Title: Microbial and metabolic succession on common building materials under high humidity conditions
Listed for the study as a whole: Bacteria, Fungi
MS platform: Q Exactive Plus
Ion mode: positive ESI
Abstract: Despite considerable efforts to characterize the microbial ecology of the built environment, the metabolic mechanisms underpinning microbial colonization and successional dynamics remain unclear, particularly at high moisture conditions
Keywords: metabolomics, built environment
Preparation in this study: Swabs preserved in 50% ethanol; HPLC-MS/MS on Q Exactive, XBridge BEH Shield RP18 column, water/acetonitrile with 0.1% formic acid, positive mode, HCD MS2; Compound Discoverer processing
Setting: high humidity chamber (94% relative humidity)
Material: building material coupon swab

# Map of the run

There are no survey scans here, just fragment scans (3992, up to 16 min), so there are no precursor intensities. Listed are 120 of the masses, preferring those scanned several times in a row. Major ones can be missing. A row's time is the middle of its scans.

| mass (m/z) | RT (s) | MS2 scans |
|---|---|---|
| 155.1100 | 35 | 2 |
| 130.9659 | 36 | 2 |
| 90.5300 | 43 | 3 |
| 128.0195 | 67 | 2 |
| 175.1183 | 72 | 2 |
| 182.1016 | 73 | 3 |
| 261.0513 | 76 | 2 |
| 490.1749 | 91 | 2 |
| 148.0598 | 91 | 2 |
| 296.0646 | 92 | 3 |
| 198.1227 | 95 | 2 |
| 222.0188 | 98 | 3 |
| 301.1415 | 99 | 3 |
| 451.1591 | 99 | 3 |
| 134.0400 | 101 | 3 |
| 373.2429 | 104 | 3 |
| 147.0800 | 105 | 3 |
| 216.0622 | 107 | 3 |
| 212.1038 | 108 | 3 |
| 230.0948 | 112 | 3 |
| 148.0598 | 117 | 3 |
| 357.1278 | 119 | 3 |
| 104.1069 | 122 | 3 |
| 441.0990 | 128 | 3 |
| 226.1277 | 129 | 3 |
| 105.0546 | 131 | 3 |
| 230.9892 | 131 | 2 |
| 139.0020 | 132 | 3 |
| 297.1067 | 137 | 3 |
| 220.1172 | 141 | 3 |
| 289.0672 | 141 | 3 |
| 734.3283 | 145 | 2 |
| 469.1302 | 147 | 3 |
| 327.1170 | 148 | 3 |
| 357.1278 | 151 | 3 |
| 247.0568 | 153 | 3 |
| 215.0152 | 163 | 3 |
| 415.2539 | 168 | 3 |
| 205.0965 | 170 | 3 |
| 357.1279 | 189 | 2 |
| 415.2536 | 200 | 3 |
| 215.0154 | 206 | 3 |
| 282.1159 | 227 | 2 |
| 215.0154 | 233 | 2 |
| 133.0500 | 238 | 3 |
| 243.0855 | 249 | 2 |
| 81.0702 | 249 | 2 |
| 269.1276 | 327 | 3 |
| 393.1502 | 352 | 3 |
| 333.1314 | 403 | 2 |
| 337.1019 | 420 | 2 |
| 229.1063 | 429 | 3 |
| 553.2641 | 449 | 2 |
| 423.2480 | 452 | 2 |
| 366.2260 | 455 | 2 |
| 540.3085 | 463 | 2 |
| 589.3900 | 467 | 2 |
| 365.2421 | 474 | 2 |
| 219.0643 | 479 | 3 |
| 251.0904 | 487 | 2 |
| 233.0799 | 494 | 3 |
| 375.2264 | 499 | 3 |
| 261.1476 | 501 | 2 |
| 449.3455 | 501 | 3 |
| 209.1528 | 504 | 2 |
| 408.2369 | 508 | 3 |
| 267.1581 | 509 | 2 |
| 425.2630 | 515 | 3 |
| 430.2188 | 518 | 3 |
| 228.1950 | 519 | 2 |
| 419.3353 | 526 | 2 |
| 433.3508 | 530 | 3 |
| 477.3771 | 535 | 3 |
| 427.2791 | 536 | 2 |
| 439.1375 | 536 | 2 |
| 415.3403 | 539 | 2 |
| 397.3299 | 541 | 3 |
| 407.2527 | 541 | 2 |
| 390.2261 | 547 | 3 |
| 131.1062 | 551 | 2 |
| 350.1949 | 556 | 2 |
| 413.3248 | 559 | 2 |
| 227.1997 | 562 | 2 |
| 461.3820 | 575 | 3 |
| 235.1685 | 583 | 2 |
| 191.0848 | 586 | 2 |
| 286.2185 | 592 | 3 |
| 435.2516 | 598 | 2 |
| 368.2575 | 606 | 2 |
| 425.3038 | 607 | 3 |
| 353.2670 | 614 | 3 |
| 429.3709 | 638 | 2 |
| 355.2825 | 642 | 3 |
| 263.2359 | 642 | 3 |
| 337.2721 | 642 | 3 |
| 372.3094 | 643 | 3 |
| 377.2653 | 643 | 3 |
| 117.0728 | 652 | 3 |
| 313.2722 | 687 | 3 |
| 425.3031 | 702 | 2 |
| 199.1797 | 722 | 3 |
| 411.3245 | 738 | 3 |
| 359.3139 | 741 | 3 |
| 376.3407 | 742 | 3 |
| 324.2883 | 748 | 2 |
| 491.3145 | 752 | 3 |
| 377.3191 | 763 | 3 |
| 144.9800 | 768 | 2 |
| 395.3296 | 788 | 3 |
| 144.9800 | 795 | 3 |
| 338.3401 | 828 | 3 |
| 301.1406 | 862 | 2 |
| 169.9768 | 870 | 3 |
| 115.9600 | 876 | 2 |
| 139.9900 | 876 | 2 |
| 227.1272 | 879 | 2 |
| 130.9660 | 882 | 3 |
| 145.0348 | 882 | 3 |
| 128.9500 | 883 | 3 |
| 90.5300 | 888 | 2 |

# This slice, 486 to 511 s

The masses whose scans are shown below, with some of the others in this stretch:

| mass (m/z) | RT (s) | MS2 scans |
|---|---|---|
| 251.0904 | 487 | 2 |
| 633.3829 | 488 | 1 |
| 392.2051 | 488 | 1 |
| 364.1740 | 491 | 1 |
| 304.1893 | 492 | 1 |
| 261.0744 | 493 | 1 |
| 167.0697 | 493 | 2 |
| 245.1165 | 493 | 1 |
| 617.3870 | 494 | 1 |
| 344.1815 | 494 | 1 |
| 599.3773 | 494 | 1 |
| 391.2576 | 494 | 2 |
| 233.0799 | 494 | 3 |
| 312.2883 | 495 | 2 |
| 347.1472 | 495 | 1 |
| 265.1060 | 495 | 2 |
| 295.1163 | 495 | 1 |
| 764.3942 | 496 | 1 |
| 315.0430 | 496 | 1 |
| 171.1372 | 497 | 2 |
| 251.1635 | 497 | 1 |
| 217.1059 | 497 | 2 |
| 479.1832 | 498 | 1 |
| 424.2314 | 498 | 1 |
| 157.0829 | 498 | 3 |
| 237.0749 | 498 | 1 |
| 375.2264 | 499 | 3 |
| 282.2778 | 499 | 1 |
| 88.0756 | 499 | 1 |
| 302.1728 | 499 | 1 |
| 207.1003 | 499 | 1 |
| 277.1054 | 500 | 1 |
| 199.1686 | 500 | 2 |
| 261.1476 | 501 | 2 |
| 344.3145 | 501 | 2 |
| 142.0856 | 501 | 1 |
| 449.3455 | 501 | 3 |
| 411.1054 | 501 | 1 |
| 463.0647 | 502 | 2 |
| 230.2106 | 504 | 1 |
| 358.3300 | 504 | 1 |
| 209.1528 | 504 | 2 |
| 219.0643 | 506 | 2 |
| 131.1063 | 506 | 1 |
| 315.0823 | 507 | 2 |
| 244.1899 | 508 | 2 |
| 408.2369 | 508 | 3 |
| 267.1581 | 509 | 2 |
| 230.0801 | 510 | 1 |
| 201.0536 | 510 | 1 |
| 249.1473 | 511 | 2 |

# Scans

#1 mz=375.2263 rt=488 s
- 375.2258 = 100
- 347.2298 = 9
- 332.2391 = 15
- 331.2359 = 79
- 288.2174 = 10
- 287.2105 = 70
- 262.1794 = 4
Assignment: Tentative composition C21H31N2O4+. This ion alone may not settle the call.

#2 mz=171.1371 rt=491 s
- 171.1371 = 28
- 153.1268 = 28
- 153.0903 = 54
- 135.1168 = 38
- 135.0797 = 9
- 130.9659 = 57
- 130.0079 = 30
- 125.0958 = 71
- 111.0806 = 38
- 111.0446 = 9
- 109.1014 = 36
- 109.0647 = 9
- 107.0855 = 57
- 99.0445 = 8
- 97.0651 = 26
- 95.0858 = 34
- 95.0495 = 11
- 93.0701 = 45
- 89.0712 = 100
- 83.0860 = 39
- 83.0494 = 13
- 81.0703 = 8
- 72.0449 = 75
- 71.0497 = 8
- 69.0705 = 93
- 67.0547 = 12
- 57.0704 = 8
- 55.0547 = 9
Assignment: Composition C10H19O2+; not identified further.
Annotated peaks: 55.0547 C4H7+; 57.0704 C4H9+; 67.0547 C5H7+; 69.0705 C5H9+; 71.0497 C4H7O+; 81.0703 C6H9+ loss of C4H10O2; 83.0494 C5H7O+ loss of C5H12O; 83.0860 C6H11+ loss of C4H8O2; 93.0701 C7H9+; 95.0858 C7H11+ loss of C3H8O2; 97.0651 C6H9O+ loss of C4H10O; 99.0445 C5H7O2+ loss of C5H12; 107.0855 C8H11+; 109.0647 C7H9O+; 109.1014 C8H13+ loss of C2H6O2; 111.0806 C7H11O+ loss of C3H8O; 125.0958 C8H13O+ loss of C2H6O; 135.1168 C10H15+ loss of 2 H2O; 153.1268 C10H17O+ loss of H2O; 171.1371 precursor

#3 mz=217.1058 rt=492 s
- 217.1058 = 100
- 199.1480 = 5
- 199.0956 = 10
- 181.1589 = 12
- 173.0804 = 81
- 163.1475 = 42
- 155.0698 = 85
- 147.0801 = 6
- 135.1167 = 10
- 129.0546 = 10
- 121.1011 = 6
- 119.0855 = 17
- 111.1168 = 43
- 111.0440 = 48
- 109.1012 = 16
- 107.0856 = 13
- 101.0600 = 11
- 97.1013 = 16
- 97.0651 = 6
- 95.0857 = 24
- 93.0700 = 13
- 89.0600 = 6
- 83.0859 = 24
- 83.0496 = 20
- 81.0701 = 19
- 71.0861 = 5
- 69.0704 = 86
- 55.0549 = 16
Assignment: Composition C10H17O5+; not identified further.
Annotated peaks: 55.0549 C4H7+; 69.0704 C5H9+; 71.0861 C5H11+; 81.0701 C6H9+; 83.0496 C5H7O+; 83.0859 C6H11+; 89.0600 C4H9O2+; 93.0700 C7H9+; 95.0857 C7H11+; 97.0651 C6H9O+; 97.1013 C7H13+; 101.0600 C5H9O2+; 107.0856 C8H11+; 109.1012 C8H13+; 111.0440 C6H7O2+; 111.1168 C8H15+; 119.0855 C9H11+; 121.1011 C9H13+ loss of CH4O5; 129.0546 C6H9O3+ loss of C4H8O2; 155.0698 C8H11O3+ loss of C2H6O2; 173.0804 C8H13O4+ loss of C2H4O; 199.0956 C10H15O4+ loss of H2O; 217.1058 precursor

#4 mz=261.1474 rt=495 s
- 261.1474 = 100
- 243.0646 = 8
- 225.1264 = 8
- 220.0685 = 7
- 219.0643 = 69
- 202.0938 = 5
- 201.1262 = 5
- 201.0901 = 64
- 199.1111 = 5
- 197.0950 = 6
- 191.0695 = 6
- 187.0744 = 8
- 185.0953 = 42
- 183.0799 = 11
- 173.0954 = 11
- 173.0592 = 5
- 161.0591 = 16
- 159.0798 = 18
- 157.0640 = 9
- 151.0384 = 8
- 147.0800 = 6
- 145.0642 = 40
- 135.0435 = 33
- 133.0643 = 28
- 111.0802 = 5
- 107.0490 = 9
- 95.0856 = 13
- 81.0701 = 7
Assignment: Composition C16H21O3+; not identified further.
Annotated peaks: 81.0701 C6H9+; 95.0856 C7H11+; 107.0490 C7H7O+; 111.0802 C7H11O+; 133.0643 C9H9O+; 135.0435 C8H7O2+; 145.0642 C10H9O+; 147.0800 C10H11O+; 151.0384 C8H7O3+; 157.0640 C11H9O+; 159.0798 C11H11O+; 161.0591 C10H9O2+; 173.0592 C11H9O2+ loss of C5H12O; 173.0954 C12H13O+ loss of C4H8O2; 183.0799 C13H11O+; 185.0953 C13H13O+ loss of C3H8O2; 187.0744 C12H11O2+ loss of C4H10O; 191.0695 C11H11O3+ loss of C5H10; 197.0950 C14H13O+; 199.1111 C14H15O+ loss of C2H6O2; 201.0901 C13H13O2+ loss of C3H8O; 225.1264 C16H17O+ loss of 2 H2O; 261.1474 precursor

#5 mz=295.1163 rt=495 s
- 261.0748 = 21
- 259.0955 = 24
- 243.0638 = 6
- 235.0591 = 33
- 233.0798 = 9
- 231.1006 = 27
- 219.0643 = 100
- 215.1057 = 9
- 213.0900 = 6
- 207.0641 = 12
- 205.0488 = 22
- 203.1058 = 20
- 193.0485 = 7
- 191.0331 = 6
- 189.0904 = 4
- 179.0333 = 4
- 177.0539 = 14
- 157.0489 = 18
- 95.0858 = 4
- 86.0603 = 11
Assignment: Tentatively 3-(2,4-dihydroxypentyl)-8-hydroxy-6-methoxyisochromen-1-one, COc1cc(O)c2c(=O)oc(CC(O)CC(C)O)cc2c1 or a related isomer (C15H18O6, [M+H]+).
Annotated peaks: 95.0858 C7H11+; 157.0489 C7H9O4+; 177.0539 C10H9O3+; 179.0333 C9H7O4+; 189.0904 C12H13O2+; 191.0331 C10H7O4+; 193.0485 C10H9O4+; 203.1058 C13H15O2+ loss of C2H4O4; 205.0488 C11H9O4+ loss of C4H10O2; 207.0641 C11H11O4+ loss of C4H8O2; 213.0900 C14H13O2+; 215.1057 C14H15O2+ loss of CH4O4; 219.0643 C12H11O4+ loss of C3H8O2; 231.1006 C14H15O3+ loss of CH2O2 + H2O; 233.0798 C13H13O4+ loss of C2H6O2; 235.0591 C12H11O5+ loss of C3H8O; 259.0955 C15H15O4+ loss of 2 H2O; 261.0748 C14H13O5+
Possible structures for C15H18O6 [M+H]+ (probability): 0.18 3-(2,4-dihydroxypentyl)-8-hydroxy-6-methoxyisochromen-1-one, COc1cc(O)c2c(=O)oc(CC(O)CC(C)O)cc2c1; 0.82 other

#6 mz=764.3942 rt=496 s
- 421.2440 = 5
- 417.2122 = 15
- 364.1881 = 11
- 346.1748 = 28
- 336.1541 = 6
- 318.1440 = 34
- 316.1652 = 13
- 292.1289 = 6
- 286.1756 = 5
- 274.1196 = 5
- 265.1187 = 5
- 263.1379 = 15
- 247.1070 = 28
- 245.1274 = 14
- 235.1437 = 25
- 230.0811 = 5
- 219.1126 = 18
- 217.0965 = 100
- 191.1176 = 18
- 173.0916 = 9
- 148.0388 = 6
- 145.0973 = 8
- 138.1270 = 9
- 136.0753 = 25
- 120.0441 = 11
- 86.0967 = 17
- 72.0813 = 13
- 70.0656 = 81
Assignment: C39H53N7O9, [M+H]+, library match (level 2). SMILES CCC(C)C1NC(=O)C2CCCN2C(=O)C(C(C)C)NC(=O)c2ccccc2NC(=O)C(Cc2ccc(O)cc2)NC(=O)C(C)NC(=O)C(C(C)O)NC1=O Regioisomers cannot be ruled out by MS2. Class: Organic acids and derivatives > Carboxylic acids and derivatives.
Annotated peaks: 70.0656 C4H8N+; 72.0813 C4H10N+; 86.0967 C5H12N+; 136.0753 C8H10NO+; 138.1270 C9H16N+; 173.0916 C7H13N2O3+; 191.1176 C11H15N2O+; 217.0965 C12H13N2O2+; 219.1126 C12H15N2O2+; 235.1437 C13H19N2O2+; 245.1274 C14H17N2O2+; 247.1070 C13H15N2O3+; 263.1379 C14H19N2O3+; 286.1756 C13H24N3O4+; 292.1289 C14H18N3O4+; 316.1652 C17H22N3O3+; 318.1440 C16H20N3O4+; 336.1541 C16H22N3O5+; 364.1881 C19H22N7O+

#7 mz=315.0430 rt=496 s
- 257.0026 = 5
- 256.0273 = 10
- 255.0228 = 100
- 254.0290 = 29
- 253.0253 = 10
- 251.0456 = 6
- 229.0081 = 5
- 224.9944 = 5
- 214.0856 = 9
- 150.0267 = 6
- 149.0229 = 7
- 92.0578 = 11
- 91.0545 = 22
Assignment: Precursor loses C2H4O2 to 255.0228. Fragments with one fitting formula: 91.0545 C7H7+. Often a marker: 91.0545 (benzyl or tropylium); isomers are possible.

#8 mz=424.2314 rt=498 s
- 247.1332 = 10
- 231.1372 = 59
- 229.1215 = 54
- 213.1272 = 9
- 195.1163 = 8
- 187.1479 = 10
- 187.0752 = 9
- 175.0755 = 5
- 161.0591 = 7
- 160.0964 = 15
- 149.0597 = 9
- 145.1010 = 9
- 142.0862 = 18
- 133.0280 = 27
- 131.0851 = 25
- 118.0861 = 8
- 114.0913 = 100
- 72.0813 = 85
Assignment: Likely formula C22H33NO7 ([M+H]+, ion C22H34NO7+). Likely class: Naphthofurans.
Annotated peaks: 72.0813 C4H10N+; 114.0913 C6H12NO+; 118.0861 C5H12NO2+; 131.0851 C10H11+; 133.0280 C8H5O2+; 142.0862 C7H12NO2+; 145.1010 C11H13+; 149.0597 C9H9O2+; 160.0964 C7H14NO3+; 161.0591 C10H9O2+; 175.0755 C11H11O2+; 187.0752 C12H11O2+; 187.1479 C14H19+; 195.1163 C15H15+; 213.1272 C15H17O+; 229.1215 C15H17O2+; 231.1372 C15H19O2+; 247.1332 C15H19O3+

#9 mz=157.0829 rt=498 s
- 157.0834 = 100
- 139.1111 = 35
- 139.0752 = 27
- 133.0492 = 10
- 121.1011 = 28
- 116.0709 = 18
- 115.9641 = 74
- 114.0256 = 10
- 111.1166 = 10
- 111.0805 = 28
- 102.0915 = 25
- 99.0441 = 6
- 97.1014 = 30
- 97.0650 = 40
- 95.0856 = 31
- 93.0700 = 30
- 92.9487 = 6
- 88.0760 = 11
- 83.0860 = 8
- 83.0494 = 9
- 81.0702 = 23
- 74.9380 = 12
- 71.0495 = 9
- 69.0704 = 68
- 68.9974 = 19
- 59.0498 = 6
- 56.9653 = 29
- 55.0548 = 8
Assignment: Tentative composition C6H14NaO3+. This ion alone may not settle the call. Some main peaks are unassigned, so the spectrum may be mixed.

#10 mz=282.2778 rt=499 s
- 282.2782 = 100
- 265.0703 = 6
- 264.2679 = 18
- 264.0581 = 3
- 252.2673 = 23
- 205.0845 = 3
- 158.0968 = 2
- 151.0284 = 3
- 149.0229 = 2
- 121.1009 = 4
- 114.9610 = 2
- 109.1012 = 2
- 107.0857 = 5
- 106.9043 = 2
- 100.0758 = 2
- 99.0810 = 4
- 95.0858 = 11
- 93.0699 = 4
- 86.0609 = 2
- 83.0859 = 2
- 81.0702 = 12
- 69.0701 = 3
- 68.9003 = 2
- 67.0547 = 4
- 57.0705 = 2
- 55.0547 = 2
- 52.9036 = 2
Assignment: Composition C18H36NO+; not identified further.
Annotated peaks: 55.0547 C4H7+; 57.0705 C4H9+; 67.0547 C5H7+; 69.0701 C5H9+; 81.0702 C6H9+; 83.0859 C6H11+; 86.0609 C4H8NO+; 93.0699 C7H9+; 95.0858 C7H11+; 99.0810 C6H11O+; 100.0758 C5H10NO+; 107.0857 C8H11+; 109.1012 C8H13+; 121.1009 C9H13+; 252.2673 C17H34N+ loss of CH2O; 264.2679 C18H34N+ loss of H2O; 282.2782 precursor

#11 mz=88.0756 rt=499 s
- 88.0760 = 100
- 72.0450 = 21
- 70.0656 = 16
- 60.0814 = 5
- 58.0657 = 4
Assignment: Likely formula C4H9NO ([M+H]+, ion C4H10NO+).
Annotated peaks: 58.0657 C3H8N+ loss of CH2O; 60.0814 C3H10N+ loss of CO; 70.0656 C4H8N+ loss of H2O; 72.0450 C3H6NO+ loss of CH4; 88.0760 precursor
Possible structures for C4H9NO [M+H]+ (probability): 0.32 Dimethylacetamide, CC(=O)N(C)C; 0.13 Isobutyramide, CC(C)C(N)=O; 0.07 Butyramide, CCCC(N)=O; 0.06 2-methylazetidin-2-ol, CC1(O)CCN1; 0.04 2-amino-2-methylcyclopropan-1-ol, CC1(N)CC1O; 0.38 other

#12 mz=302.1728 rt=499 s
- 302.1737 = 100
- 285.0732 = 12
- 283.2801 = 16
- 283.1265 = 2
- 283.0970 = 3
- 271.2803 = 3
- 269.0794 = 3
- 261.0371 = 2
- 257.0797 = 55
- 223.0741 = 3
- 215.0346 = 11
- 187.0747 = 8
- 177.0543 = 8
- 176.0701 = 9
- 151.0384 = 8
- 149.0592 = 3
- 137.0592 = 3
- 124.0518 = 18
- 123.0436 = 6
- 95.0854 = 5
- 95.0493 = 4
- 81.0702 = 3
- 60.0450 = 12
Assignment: Fragments with one fitting formula: 95.0854 C7H11+, 95.0493 C6H7O+, 60.0450 C2H6NO+.

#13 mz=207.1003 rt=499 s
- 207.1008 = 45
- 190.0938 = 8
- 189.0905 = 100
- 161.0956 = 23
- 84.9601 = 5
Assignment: Composition C12H15O3+; not identified further. Possibly formed in the source.
Annotated peaks: 161.0956 C11H13O+ loss of CH2O2; 189.0905 C12H13O2+ loss of H2O; 207.1008 precursor

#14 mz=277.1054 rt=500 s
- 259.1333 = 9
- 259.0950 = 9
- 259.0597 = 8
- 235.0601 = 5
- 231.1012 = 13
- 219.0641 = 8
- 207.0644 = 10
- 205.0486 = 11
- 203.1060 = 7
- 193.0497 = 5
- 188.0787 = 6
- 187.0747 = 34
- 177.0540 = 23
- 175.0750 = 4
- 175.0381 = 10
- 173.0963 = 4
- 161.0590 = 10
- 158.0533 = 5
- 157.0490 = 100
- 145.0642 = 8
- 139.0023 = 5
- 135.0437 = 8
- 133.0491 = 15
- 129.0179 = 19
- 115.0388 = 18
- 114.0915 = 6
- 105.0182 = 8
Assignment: Appears at about the same time as scan 5, and the two masses fit one molecule, C15H18O6, as [M+H]+ there and [M+H-H2O]+ here. That would make the ion C15H17O5+.
Annotated peaks: 105.0182 C3H5O4+; 115.0388 C5H7O3+; 129.0179 C5H5O4+; 133.0491 C5H9O4+; 135.0437 C8H7O2+; 145.0642 C10H9O+; 157.0490 C7H9O4+; 161.0590 C10H9O2+; 173.0963 C12H13O+; 175.0381 C10H7O3+; 175.0750 C11H11O2+; 177.0540 C10H9O3+; 187.0747 C12H11O2+ loss of C3H6O3; 193.0497 C10H9O4+ loss of C5H8O; 203.1060 C13H15O2+ loss of C2H2O3; 205.0486 C11H9O4+ loss of C4H8O; 207.0644 C11H11O4+ loss of C4H6O; 219.0641 C12H11O4+ loss of C3H6O; 231.1012 C14H15O3+ loss of CH2O2; 235.0601 C12H11O5+ loss of C3H6

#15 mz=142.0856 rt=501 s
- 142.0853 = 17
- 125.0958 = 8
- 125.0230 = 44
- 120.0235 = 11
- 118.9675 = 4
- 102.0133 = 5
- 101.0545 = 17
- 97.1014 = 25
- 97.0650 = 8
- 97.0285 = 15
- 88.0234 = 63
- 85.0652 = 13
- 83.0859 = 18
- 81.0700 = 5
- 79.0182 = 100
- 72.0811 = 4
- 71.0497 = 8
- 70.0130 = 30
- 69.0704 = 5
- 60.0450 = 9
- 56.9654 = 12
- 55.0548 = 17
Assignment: Composition C7H12NO2+; not identified further. Possibly formed in the source. Some main peaks are unassigned, so the spectrum may be mixed.

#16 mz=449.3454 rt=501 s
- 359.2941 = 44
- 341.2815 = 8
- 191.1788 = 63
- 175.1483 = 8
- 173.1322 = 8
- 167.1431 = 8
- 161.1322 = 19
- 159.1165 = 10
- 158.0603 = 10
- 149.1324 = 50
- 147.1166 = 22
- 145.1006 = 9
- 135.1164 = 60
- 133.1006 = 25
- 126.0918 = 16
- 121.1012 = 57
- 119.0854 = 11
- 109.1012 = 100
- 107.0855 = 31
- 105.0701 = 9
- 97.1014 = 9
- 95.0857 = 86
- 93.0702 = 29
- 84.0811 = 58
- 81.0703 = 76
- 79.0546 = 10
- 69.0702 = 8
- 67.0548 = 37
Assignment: Fragments with one fitting formula: 173.1322 C13H17+, 167.1431 C11H19O+, 161.1322 C12H17+, 159.1165 C12H15+, 149.1324 C11H17+, 147.1166 C11H15+, 145.1006 C11H13+, 135.1164 C10H15+, 133.1006 C10H13+, 126.0918 C7H12NO+, 121.1012 C9H13+, 119.0854 C9H11+, 109.1012 C8H13+, 107.0855 C8H11+, 105.0701 C8H9+, 97.1014 C7H13+, 95.0857 C7H11+, 93.0702 C7H9+, 84.0811 C5H10N+, 81.0703 C6H9+, 79.0546 C6H7+, 69.0702 C5H9+, 67.0548 C5H7+. Often a marker: 84.0811 (lysine or pipecolate immonium); isomers are possible.

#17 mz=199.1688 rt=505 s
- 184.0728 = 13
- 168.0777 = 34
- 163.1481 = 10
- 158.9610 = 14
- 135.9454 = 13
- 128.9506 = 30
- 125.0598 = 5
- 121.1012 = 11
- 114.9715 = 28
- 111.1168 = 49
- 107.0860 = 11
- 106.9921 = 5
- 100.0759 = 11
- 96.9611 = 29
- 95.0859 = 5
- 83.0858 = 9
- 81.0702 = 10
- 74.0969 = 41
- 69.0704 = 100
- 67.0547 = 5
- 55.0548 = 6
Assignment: Tentative composition C12H23O2+. A better scan would help confirm this.

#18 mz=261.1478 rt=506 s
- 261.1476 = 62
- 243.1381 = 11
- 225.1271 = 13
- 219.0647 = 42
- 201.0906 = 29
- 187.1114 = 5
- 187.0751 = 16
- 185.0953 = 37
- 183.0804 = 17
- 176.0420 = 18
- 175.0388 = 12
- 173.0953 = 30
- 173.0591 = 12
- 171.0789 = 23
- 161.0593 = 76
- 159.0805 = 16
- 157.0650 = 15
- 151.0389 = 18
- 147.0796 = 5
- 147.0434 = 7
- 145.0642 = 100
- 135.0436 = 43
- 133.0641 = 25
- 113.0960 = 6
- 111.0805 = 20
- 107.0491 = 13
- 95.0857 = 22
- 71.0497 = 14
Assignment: Composition C16H21O3+; not identified further.
Annotated peaks: 71.0497 C4H7O+; 95.0857 C7H11+; 107.0491 C7H7O+; 111.0805 C7H11O+; 113.0960 C7H13O+; 133.0641 C9H9O+; 135.0436 C8H7O2+; 145.0642 C10H9O+; 147.0434 C9H7O2+; 147.0796 C10H11O+; 151.0389 C8H7O3+; 157.0650 C11H9O+; 159.0805 C11H11O+; 161.0593 C10H9O2+; 173.0591 C11H9O2+ loss of C5H12O; 173.0953 C12H13O+ loss of C4H8O2; 175.0388 C10H7O3+ loss of C6H14; 183.0804 C13H11O+; 185.0953 C13H13O+ loss of C3H8O2; 187.0751 C12H11O2+ loss of C4H10O; 187.1114 C13H15O+ loss of C3H6O2; 201.0906 C13H13O2+ loss of C3H8O; 225.1271 C16H17O+ loss of 2 H2O; 243.1381 C16H19O2+ loss of H2O; 261.1476 precursor

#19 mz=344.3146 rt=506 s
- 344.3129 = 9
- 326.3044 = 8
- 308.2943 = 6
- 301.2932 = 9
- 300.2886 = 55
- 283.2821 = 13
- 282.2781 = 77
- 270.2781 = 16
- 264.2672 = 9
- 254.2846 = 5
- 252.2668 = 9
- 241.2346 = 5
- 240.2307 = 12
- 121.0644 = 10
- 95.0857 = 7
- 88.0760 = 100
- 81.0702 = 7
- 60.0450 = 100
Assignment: Likely formula C20H41NO3 ([M+H]+, ion C20H42NO3+).
Annotated peaks: 60.0450 C2H6NO+; 81.0702 C6H9+; 88.0760 C4H10NO+; 95.0857 C7H11+; 121.0644 C8H9O+; 254.2846 C17H36N+ loss of C3H6O3; 270.2781 C17H36NO+ loss of C3H6O2; 282.2781 C18H36NO+ loss of C2H6O2; 300.2886 C18H38NO2+ loss of C2H4O; 308.2943 C20H38NO+ loss of 2 H2O; 326.3044 C20H40NO2+ loss of H2O; 344.3129 precursor
Possible structures for C20H41NO3 [M+H]+ (probability): 0.39 4-(hydroxymethyl)-2-methyl-6-tetradecyl-1,3-oxazinan-5-ol, CCCCCCCCCCCCCCC1OC(C)NC(CO)C1O; 0.61 other

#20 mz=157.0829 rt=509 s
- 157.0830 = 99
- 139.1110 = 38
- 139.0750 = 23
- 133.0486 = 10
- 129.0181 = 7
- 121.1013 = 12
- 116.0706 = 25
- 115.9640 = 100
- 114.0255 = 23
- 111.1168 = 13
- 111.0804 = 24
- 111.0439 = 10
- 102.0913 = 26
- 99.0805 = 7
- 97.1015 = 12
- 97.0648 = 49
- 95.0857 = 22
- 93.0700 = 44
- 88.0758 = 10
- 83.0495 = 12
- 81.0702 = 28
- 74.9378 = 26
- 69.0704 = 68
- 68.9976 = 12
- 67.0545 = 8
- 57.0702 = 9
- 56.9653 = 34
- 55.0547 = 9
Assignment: Composition C6H14NaO3+; not identified further. This ion alone may not settle the call. Some main peaks are unassigned, so the spectrum may be mixed.

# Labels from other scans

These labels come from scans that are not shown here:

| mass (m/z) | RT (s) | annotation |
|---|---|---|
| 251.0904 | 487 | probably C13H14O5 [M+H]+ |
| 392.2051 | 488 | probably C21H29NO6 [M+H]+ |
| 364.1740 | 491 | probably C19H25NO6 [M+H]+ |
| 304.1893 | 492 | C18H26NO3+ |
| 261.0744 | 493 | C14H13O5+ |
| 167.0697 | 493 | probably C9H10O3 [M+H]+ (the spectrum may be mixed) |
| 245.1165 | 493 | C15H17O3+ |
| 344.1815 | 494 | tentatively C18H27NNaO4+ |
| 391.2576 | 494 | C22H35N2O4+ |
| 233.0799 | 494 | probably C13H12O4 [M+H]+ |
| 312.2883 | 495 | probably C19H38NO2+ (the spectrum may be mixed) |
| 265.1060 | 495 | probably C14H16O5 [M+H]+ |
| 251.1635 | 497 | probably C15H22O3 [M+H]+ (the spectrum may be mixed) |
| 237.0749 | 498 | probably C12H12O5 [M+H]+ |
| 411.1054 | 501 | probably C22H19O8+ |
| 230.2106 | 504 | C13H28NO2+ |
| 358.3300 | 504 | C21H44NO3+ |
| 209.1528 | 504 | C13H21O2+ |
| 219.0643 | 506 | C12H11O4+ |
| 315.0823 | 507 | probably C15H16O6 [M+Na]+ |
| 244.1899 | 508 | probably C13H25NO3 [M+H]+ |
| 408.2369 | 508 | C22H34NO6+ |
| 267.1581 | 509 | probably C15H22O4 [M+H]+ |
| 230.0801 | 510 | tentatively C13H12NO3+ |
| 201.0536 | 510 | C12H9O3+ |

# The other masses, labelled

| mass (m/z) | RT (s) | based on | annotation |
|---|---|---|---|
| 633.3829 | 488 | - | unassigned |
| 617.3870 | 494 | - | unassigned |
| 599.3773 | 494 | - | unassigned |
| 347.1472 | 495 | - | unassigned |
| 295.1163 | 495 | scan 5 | tentatively 3-(2,4-dihydroxypentyl)-8-hydroxy-6-methoxyisochromen-1-one or an isomer, C15H18O6 [M+H]+ |
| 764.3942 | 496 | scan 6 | putatively CCC(C)C1NC(=O)C2CCCN2C(=O)C(C(C)C)NC(=O)c2ccccc2NC(=O)C(Cc2ccc(O)cc2)NC(=O)C(C)NC(=O)C(C(C)O)NC1=O or an isomer, C39H53N7O9 [M+H]+ |
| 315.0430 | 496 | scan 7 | unassigned |
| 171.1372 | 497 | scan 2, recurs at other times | C10H19O2+ (perhaps background, or a peak's tail) |
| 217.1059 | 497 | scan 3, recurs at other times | C10H17O5+ (perhaps background, or a peak's tail) |
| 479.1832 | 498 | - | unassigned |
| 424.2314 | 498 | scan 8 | probably C22H33NO7 [M+H]+ |
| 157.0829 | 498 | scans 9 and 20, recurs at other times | tentatively C6H14NaO3+ (the spectrum may be mixed) (perhaps background, or a peak's tail) |
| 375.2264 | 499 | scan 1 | tentatively C21H31N2O4+ |
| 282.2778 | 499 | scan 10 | C18H36NO+ |
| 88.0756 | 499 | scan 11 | probably C4H9NO [M+H]+ |
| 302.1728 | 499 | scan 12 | unassigned |
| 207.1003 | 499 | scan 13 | C12H15O3+ |
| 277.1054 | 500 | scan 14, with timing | probably [M+H-H2O]+ of the molecule that gives 295.1163 (C15H18O6) |
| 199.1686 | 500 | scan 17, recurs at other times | tentatively C12H23O2+ (perhaps background, or a peak's tail) |
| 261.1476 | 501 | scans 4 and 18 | C16H21O3+ |
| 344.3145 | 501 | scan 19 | probably C20H41NO3 [M+H]+ |
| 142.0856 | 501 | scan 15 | probably C7H12NO2+ (the spectrum may be mixed) |
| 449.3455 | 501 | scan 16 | unassigned |
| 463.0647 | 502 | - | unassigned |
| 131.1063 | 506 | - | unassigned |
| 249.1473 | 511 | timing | probably [M+H-H2O]+ of the molecule that gives 267.1581 (C15H22O4) |

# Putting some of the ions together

- At 495 s, 2 masses probably come from one molecule, tentatively 3-(2,4-dihydroxypentyl)-8-hydroxy-6-methoxyisochromen-1-one or an isomer (C15H18O6): 295.1163 [M+H]+ and 277.1054 [M+H-H2O]+.
- At 509 s, 2 masses probably come from one molecule, C15H22O4: 267.1581 [M+H]+ and 249.1473 [M+H-H2O]+.